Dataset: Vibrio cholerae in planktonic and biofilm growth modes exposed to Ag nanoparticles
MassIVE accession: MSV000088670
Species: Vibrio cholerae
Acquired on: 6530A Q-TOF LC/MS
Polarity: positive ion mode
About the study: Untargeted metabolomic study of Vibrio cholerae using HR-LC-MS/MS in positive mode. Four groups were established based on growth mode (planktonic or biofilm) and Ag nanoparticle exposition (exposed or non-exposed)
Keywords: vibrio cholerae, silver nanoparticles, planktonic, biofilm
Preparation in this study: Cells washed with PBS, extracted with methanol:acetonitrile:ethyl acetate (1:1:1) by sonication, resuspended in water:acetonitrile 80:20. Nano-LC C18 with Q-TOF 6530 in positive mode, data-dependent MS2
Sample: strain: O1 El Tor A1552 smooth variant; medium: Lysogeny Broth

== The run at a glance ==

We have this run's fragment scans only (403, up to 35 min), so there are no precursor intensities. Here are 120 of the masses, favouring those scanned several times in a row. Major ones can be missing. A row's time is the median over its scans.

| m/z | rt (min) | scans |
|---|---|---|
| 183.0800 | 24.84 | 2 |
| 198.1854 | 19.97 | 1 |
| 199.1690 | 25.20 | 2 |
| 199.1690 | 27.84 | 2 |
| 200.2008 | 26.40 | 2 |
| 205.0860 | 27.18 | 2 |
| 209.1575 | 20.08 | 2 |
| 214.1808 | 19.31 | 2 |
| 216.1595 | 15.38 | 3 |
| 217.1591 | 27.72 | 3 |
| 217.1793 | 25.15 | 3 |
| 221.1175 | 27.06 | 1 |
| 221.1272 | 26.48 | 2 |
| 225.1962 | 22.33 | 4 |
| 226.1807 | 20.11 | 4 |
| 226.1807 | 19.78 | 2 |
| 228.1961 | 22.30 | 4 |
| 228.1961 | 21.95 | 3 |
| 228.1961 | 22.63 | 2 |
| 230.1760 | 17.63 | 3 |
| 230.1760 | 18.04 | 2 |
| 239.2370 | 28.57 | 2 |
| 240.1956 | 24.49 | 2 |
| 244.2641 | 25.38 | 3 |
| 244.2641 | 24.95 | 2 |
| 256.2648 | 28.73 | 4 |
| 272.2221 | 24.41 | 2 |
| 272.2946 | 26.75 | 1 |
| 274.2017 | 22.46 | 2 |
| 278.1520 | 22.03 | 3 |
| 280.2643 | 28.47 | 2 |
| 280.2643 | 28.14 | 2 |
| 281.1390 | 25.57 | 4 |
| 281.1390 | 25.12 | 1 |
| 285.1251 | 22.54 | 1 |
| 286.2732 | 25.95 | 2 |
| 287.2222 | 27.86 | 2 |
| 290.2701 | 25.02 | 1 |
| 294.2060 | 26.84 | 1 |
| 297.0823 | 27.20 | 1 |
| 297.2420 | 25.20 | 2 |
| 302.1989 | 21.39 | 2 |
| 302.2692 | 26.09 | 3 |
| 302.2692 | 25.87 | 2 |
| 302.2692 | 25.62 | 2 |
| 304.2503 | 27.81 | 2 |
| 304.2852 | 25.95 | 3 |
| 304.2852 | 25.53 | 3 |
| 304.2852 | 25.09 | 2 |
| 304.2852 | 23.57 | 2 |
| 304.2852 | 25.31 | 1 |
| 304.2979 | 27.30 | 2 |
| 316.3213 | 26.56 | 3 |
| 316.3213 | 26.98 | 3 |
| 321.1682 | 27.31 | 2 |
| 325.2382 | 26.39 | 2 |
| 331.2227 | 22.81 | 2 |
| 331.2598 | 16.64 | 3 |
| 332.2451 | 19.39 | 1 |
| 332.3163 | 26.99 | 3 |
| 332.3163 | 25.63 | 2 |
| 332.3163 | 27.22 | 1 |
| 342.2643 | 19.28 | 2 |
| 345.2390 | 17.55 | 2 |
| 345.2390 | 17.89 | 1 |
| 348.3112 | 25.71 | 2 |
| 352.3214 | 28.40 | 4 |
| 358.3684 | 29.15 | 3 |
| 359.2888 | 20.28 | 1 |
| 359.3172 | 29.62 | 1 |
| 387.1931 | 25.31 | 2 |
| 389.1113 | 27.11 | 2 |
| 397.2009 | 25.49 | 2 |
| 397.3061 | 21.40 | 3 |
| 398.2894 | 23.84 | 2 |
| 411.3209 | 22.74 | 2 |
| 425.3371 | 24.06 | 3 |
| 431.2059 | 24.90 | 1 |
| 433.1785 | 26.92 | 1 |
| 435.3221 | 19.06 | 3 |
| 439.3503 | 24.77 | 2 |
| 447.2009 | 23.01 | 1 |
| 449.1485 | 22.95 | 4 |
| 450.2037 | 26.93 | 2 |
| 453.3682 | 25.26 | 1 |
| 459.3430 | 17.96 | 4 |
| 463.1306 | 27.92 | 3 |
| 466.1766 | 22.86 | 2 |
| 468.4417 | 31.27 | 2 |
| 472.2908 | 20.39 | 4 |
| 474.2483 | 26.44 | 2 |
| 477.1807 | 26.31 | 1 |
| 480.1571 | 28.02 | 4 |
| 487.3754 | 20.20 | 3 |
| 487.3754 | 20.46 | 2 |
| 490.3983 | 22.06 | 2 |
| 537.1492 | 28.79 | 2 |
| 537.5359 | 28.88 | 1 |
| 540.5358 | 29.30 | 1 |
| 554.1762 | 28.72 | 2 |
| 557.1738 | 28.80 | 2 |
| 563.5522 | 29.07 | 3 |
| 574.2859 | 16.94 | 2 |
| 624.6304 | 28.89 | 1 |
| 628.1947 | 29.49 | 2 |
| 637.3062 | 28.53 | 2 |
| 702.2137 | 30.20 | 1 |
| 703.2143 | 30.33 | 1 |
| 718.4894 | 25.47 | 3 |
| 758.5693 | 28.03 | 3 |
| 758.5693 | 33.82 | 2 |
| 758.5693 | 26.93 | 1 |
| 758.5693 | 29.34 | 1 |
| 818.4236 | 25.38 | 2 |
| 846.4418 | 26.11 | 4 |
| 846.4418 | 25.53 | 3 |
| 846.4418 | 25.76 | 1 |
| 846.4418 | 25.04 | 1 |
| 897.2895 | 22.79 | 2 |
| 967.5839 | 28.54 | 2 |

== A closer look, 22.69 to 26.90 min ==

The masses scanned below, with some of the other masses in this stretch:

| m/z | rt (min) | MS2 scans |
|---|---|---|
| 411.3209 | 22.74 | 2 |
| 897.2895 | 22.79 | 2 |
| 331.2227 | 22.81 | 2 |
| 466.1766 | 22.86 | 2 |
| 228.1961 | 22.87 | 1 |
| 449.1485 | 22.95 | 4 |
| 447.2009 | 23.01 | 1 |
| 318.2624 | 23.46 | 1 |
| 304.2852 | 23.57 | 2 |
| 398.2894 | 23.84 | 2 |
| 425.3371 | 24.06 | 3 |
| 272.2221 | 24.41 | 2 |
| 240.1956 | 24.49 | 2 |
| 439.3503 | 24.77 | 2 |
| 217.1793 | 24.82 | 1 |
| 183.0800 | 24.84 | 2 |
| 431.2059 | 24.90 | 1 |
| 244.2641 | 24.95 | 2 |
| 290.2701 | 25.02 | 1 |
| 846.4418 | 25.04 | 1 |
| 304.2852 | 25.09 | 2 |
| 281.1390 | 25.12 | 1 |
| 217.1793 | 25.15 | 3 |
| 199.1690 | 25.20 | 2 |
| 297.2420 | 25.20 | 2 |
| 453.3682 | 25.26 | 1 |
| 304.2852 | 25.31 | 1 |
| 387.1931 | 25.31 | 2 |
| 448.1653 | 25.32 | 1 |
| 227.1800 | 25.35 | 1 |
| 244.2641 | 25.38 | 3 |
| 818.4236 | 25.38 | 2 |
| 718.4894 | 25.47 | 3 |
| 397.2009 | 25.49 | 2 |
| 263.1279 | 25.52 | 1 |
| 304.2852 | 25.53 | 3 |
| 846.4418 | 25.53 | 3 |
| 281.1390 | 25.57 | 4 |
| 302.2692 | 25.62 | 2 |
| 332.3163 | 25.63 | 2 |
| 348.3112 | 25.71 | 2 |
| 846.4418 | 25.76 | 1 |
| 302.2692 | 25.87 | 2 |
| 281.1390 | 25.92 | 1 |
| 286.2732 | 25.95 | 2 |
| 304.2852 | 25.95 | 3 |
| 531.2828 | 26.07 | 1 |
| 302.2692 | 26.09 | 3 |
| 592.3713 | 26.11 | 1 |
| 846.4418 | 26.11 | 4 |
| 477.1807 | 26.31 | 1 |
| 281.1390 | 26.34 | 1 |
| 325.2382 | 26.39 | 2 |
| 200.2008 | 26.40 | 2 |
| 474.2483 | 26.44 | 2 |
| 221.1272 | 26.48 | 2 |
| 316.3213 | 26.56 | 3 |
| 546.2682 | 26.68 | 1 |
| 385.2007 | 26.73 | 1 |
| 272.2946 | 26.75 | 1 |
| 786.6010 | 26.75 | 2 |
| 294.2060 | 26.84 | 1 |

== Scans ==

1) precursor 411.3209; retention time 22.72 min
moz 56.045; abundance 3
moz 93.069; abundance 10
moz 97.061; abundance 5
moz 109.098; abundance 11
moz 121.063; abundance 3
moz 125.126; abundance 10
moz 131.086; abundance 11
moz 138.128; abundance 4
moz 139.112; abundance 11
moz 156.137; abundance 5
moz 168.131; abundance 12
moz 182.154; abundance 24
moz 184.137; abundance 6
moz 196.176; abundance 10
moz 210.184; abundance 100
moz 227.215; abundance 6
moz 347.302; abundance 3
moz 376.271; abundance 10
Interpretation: Ion formula probably C23H43N2O4+. This scan alone may not settle the call. (p = 0.77).
Fragment ions:
  210.184 C13H24NO+
  182.154 C11H20NO+
  156.137 C9H18NO+
  139.112 C9H15O+
  131.086 C10H11+
  93.069 C7H9+

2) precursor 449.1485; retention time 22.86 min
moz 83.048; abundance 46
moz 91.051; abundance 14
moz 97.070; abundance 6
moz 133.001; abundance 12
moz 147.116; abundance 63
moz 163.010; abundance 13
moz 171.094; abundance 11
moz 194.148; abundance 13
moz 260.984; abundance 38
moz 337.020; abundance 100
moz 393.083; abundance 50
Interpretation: Ion formula probably C19H31O8P2+. This scan alone may not settle the call. (p = 0.71).
Fragment ions:
  393.083 C15H23O8P2+ loss of C4H8
  337.020 C11H15O8P2+
  147.116 C11H15+
  83.048 C5H7O+
Candidates for C19H30O8P2 [M+H]+, with the chance of each:
  CC(C)(C)c1ccc(OP2(=O)OCC3(COP(=O)(O)OC3)CO2)c(C(C)(C)C)c1 (32%)
  none of these (68%)

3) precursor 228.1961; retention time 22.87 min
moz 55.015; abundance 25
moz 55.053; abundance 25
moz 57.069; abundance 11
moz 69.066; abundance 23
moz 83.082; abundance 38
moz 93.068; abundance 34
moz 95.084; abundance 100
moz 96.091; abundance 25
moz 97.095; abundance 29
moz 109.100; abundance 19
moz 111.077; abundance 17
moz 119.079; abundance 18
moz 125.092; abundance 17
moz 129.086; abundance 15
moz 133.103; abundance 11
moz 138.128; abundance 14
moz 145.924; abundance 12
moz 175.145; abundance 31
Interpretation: Likely formula C13H25NO2 ([M+H]+, ion C13H26NO2+). Much of the strong signal is not assigned to this ion.

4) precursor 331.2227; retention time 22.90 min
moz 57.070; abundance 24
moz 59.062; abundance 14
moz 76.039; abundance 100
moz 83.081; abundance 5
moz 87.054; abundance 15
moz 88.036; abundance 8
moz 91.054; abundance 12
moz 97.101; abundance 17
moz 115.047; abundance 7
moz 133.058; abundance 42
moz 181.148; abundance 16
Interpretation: Likely formula C16H30N2O5 ([M+H]+, ion C16H31N2O5+). (p = 0.94). Likely class: Carboxylic acids and derivatives.
Fragment ions:
  97.101 C7H13+
  91.054 C7H7+
  87.054 C3H7N2O+
  76.039 C2H6NO2+
  57.070 C4H9+
Candidates for C16H30N2O5 [M+H]+, with the chance of each:
  CCCCCCCCCC(O)CC(=O)NCC(=O)NCC(=O)O (in silico) (20%)
  none of these (80%)

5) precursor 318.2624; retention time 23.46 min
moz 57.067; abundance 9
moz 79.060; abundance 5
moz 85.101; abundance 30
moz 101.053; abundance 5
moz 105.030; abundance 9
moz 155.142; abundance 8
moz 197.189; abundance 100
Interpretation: By mass alone: 85.101 C6H13+. Tentative formulas, best first: C17H36NO4+, score 0.28. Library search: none.

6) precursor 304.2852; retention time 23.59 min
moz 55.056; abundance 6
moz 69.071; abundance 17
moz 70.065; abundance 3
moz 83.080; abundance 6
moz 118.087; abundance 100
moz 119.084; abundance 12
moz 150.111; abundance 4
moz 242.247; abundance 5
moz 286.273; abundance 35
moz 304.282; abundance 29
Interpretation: Likely formula C17H37NO3 ([M+H]+, ion C17H38NO3+). (p = 0.86).
Fragment ions:
  304.282 C17H38NO3+ precursor
  286.273 C17H36NO2+ loss of H2O
  242.247 C15H32NO+ loss of C2H6O2
  119.084 C9H11+
  118.087 C5H12NO2+
  69.071 C5H9+
Candidates for C17H37NO3 [M+H]+, with the chance of each:
  CCCCCCCCCCC(O)CCN(CCO)CCO (in silico) (15%)
  CCCCCCCCCCCC(O)CN(CCO)CCO (in silico) (7%)
  none of these (78%)

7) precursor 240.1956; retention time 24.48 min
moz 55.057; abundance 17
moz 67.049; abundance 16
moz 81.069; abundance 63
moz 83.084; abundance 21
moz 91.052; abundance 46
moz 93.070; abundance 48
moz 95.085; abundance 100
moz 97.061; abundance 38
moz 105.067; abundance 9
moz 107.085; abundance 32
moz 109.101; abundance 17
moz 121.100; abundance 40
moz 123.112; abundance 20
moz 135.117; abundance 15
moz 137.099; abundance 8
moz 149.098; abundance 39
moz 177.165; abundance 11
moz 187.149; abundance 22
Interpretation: The ion is C14H26NO2+. (p = 0.99).
Fragment ions:
  135.117 C10H15+
  121.100 C9H13+
  109.101 C8H13+
  107.085 C8H11+
  95.085 C7H11+
  93.070 C7H9+
  83.084 C6H11+
  81.069 C6H9+

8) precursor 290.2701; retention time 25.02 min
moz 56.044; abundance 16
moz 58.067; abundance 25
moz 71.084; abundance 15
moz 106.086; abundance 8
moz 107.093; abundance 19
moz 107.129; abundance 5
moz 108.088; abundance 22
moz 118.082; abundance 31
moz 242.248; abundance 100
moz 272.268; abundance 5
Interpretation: Tentatively N,N-bis(2-hydroxyethyl)dodecan-1-amine oxide, CCCCCCCCCCCC[N+]([O-])(CCO)CCO or a related isomer (C16H35NO3, [M+H]+). (p = 0.56). Likely class: Organonitrogen compounds. This scan alone may not settle the call.
Fragment ions:
  242.248 C15H32NO+ loss of CH4O2
  106.086 C4H12NO2+
  71.084 C5H11+

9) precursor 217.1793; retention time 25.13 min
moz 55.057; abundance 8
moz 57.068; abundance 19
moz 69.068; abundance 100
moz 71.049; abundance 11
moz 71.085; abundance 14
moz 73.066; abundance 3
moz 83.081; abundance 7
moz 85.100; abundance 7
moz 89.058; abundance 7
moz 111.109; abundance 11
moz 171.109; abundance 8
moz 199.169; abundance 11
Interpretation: Likely formula C12H24O3 ([M+H]+, ion C12H25O3+). (p = 0.91).
Fragment ions:
  199.169 C12H23O2+ loss of H2O
  85.100 C6H13+
  71.085 C5H11+
  71.049 C4H7O+
  69.068 C5H9+
Candidates for C12H24O3 [M+H]+, with the chance of each:
  CC(C)C(=O)OCC(C)(C)C(O)C(C)C (28%)
  (1-hydroxy-2,2,4-trimethylpentan-3-yl) 2-methylpropanoate, CC(C)C(=O)OC(C(C)C)C(C)(C)CO (7%)
  3-hydroxy-2,4,4-trimethylpentyl 2-methylpropanoate, CC(C)C(=O)OCC(C)C(O)C(C)(C)C (3%)
  CC(C)C(=O)OC(C(C)CO)C(C)(C)C (3%)
  none of these (59%)

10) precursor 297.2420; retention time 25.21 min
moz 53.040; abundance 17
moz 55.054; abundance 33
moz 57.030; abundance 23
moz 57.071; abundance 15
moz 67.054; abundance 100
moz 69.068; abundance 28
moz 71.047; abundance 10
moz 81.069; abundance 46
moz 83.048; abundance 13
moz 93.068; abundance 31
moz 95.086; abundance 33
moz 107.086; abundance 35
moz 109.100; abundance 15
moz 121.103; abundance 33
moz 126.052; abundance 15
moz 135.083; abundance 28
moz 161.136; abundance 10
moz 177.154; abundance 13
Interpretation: The ion is C18H33O3+. (p = 1.00).
Fragment ions:
  109.100 C8H13+
  107.086 C8H11+
  95.086 C7H11+
  93.068 C7H9+
  83.048 C5H7O+
  81.069 C6H9+
  67.054 C5H7+
  55.054 C4H7+

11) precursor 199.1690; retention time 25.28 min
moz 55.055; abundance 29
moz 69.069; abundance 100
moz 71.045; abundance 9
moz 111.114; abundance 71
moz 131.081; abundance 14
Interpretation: Comes out with scan 9, and the two masses fit one molecule, C12H24O3, as [M+H]+ there and [M+H-H2O]+ here. The ion is then C12H23O2+.
Fragment ions:
  69.069 C5H9+
  55.055 C4H7+

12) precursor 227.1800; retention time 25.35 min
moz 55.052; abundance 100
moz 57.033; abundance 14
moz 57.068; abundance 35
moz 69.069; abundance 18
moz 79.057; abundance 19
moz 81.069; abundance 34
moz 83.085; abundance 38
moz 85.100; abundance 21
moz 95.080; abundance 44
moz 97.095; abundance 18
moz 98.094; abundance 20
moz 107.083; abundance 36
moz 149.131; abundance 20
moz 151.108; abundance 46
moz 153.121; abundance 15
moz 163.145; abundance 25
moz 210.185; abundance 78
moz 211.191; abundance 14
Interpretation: Mass differences fit C6H6 to 149.131. By mass alone: 149.131 C11H17+, 83.085 C6H11+, 81.069 C6H9+, 69.069 C5H9+, 57.068 C4H9+. No confident formula. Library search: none.

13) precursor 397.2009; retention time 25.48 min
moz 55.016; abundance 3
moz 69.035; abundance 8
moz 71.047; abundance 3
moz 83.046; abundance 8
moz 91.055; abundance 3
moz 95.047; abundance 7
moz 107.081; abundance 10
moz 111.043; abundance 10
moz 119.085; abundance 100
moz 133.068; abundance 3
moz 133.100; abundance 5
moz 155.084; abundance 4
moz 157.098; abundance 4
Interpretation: The ion is C24H29O5+. This scan alone may not settle the call. (p = 0.96).
Fragment ions:
  155.084 C12H11+
  133.100 C10H13+
  119.085 C9H11+
  111.043 C6H7O2+

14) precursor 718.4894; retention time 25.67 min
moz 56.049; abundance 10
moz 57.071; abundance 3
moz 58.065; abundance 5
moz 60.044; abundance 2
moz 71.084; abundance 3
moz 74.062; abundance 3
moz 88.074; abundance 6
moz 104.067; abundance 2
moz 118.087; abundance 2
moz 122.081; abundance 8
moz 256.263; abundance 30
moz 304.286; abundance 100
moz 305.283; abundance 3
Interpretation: By mass alone: 122.081 C4H12NO3+, 58.065 C3H8N+, 56.049 C3H6N+. No confident formula. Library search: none.

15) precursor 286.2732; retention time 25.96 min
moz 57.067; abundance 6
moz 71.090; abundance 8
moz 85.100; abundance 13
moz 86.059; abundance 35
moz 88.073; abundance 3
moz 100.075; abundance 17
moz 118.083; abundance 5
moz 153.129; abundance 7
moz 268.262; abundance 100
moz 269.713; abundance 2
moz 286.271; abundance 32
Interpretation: Likely formula C17H35NO2 ([M+H]+, ion C17H36NO2+). (p = 0.89).
Fragment ions:
  286.271 C17H36NO2+ precursor
  268.262 C17H34NO+ loss of H2O
  100.075 C5H10NO+
  86.059 C4H8NO+
  85.100 C6H13+

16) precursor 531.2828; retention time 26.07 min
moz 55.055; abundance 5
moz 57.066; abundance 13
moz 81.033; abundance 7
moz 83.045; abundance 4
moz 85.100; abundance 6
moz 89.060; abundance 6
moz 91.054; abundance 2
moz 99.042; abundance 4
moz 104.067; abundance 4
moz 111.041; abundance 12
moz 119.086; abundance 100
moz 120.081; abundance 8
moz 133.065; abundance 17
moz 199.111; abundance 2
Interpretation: By mass alone: 120.081 C8H10N+, 119.086 C9H11+, 89.060 C4H9O2+, 85.100 C6H13+. No confident formula. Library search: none.

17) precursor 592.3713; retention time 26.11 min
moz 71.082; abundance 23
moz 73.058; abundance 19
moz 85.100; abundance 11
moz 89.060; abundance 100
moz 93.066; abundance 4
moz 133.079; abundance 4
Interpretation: Tentatively CCCCCCCCCCCCOCCOCCOCCOCCOCCOCCOCCOS(=O)(=O)O or a related isomer (C26H54O11S, [M+NH4]+). (p = 0.69).
Fragment ions:
  89.060 C4H9O2+
  85.100 C6H13+

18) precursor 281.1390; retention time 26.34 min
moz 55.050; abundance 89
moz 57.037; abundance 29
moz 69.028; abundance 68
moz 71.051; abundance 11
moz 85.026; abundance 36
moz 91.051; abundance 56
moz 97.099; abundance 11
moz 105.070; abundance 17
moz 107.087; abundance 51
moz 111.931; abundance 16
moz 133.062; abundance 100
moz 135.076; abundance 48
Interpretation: Ion formula probably C15H21O5+. Much of the strong signal is not assigned to this ion.

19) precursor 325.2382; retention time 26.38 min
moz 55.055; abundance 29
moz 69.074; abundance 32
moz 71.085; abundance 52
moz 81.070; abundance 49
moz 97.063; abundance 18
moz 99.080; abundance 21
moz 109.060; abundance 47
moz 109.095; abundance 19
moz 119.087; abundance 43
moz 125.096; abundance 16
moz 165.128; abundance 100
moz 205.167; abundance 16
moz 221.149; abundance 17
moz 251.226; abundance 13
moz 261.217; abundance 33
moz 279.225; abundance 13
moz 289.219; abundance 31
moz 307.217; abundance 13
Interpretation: The ion is C19H33O4+.

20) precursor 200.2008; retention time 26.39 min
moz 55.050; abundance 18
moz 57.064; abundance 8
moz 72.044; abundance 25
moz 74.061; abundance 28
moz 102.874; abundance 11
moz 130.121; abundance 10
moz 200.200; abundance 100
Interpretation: Likely formula C12H25NO ([M+H]+, ion C12H26NO+). (p = 0.92).
Fragment ions:
  200.200 C12H26NO+ precursor
  130.121 C7H16NO+ loss of C5H10
  74.061 C3H8NO+
  72.044 C3H6NO+
Candidates for C12H25NO [M+H]+, with the chance of each:
  N,2-diethyl-3-methyl-2-propan-2-ylbutanamide, CCNC(=O)C(CC)(C(C)C)C(C)C (11%)
  none of these (89%)

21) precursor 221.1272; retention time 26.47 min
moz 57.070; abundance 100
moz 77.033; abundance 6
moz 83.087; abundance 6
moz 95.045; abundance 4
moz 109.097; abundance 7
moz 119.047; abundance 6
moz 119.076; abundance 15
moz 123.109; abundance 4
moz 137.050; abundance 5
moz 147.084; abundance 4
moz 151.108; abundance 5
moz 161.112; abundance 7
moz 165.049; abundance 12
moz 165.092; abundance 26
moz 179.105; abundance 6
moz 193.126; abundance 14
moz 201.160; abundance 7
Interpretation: By mass alone: 57.070 C4H9+. Tentative formulas, best first: C12H17N2O2+, score 0.09. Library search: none.

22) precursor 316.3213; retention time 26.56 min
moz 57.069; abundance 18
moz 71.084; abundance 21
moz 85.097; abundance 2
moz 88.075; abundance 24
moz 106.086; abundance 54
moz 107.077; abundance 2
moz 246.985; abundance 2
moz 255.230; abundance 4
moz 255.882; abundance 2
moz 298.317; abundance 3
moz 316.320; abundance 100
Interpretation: The ion is C19H42NO2+. (p = 1.00).
Fragment ions:
  316.320 C19H42NO2+ precursor
  71.084 C5H11+
  57.069 C4H9+

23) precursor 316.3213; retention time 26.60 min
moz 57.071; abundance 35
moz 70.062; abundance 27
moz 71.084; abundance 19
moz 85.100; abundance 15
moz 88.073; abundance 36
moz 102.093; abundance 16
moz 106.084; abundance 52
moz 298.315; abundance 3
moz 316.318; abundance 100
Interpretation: The ion is C19H42NO2+. This scan alone may not settle the call. Much of the strong signal is not assigned to this ion.

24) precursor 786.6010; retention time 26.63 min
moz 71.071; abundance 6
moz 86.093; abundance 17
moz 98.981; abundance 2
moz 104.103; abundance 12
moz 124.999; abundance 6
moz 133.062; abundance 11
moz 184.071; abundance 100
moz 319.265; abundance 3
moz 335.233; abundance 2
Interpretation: Level 3: PC 36:2 | C44H84NO8P | [M+H]+. Sum composition; the individual chains are not resolved.
Fragment ions:
  184.071 C5H15NO4P+
  124.999 C2H6O4P+

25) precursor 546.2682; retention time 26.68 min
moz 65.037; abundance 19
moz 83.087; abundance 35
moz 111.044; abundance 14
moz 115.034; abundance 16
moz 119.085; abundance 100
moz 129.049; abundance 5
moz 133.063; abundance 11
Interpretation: By mass alone: 119.085 C9H11+, 111.044 C6H7O2+. No confident formula. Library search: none.

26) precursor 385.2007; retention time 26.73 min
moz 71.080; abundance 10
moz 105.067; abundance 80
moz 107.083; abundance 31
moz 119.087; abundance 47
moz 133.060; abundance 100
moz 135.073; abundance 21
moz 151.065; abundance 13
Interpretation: Ion formula probably C23H29O5+. Much of the strong signal is not assigned to this ion.

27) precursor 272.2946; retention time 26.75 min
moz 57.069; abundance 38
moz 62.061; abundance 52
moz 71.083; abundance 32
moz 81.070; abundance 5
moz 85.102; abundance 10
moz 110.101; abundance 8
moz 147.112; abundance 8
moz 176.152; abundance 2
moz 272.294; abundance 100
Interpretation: The ion is C17H38NO+. This scan alone may not settle the call.

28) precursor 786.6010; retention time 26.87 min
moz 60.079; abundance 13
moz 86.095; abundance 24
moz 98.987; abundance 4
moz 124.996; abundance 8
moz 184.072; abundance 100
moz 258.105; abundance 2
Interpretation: phosphatidylcholine; PC 36:2; C44H84NO8P; [M+H]+. Sum composition; the individual chains are not resolved.
Fragment ions:
  184.072 C5H15NO4P+
  86.095 C5H12N+

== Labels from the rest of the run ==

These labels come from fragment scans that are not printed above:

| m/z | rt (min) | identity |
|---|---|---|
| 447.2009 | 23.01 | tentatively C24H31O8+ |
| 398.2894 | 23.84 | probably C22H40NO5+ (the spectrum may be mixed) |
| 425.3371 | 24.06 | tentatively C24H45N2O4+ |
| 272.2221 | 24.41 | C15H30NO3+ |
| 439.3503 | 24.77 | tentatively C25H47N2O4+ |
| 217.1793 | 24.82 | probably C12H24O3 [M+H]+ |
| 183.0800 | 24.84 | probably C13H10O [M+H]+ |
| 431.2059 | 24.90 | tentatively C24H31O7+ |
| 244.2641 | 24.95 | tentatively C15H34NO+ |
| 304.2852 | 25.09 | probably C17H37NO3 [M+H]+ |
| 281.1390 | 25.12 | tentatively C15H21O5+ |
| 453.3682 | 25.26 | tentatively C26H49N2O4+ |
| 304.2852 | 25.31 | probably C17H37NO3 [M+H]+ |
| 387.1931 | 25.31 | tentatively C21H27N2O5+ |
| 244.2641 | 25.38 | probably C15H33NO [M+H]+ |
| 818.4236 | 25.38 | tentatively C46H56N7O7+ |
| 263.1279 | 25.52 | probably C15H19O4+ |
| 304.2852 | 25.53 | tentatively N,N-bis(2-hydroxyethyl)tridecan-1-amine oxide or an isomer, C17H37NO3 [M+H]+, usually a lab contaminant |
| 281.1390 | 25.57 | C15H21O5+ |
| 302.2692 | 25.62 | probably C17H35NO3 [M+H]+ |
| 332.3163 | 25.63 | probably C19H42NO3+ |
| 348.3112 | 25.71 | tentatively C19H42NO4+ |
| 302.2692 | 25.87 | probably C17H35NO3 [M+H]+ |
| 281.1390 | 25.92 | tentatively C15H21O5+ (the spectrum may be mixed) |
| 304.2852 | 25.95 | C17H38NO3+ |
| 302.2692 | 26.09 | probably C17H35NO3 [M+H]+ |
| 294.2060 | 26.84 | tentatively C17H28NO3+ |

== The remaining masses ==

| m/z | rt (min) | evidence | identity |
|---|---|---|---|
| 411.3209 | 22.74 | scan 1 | tentatively C23H43N2O4+ |
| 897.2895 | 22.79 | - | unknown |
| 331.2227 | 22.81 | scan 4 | probably C16H30N2O5 [M+H]+ |
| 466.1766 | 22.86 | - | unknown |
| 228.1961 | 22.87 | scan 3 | probably C13H25NO2 [M+H]+ (the spectrum may be mixed) |
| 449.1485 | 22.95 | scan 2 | tentatively C19H31O8P2+ |
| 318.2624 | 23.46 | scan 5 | unknown |
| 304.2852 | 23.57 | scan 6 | probably C17H37NO3 [M+H]+ |
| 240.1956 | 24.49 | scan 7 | C14H26NO2+ |
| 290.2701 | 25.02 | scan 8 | tentatively N,N-bis(2-hydroxyethyl)dodecan-1-amine oxide or an isomer, C16H35NO3 [M+H]+, usually a lab contaminant |
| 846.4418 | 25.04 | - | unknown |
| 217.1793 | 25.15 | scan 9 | probably C12H24O3 [M+H]+ |
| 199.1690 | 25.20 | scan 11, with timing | probably [M+H-H2O]+ of the molecule that gives 217.1793 (C12H24O3) |
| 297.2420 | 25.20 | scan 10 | C18H33O3+ |
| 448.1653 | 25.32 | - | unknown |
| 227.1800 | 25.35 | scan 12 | unknown |
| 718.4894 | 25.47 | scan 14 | unknown |
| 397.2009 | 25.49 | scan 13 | probably C24H29O5+ |
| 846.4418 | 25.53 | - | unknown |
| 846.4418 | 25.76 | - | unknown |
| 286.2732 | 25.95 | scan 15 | probably C17H35NO2 [M+H]+ |
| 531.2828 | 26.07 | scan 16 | unknown |
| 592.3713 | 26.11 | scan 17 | tentatively CCCCCCCCCCCCOCCOCCOCCOCCOCCOCCOCCOS(=O)(=O)O or an isomer, C26H54O11S [M+NH4]+, usually a lab contaminant |
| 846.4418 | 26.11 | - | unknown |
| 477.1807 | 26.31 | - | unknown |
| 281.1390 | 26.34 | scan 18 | tentatively C15H21O5+ (the spectrum may be mixed) |
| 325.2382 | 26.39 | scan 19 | probably C19H33O4+ |
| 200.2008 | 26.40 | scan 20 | probably C12H25NO [M+H]+ |
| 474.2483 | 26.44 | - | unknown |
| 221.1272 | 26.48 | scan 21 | unknown |
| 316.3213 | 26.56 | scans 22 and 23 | C19H42NO2+ |
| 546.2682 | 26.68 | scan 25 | unknown |
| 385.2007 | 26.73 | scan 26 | tentatively C23H29O5+ (the spectrum may be mixed) |
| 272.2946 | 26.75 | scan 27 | probably C17H38NO+ |
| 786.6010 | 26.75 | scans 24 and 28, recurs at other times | PC 36:2, C44H84NO8P [M+H]+ (perhaps background, or a peak's tail) |

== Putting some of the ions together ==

- At 25.15 min, 2 masses probably come from one molecule, C12H24O3: 217.1793 [M+H]+ and 199.1690 [M+H-H2O]+.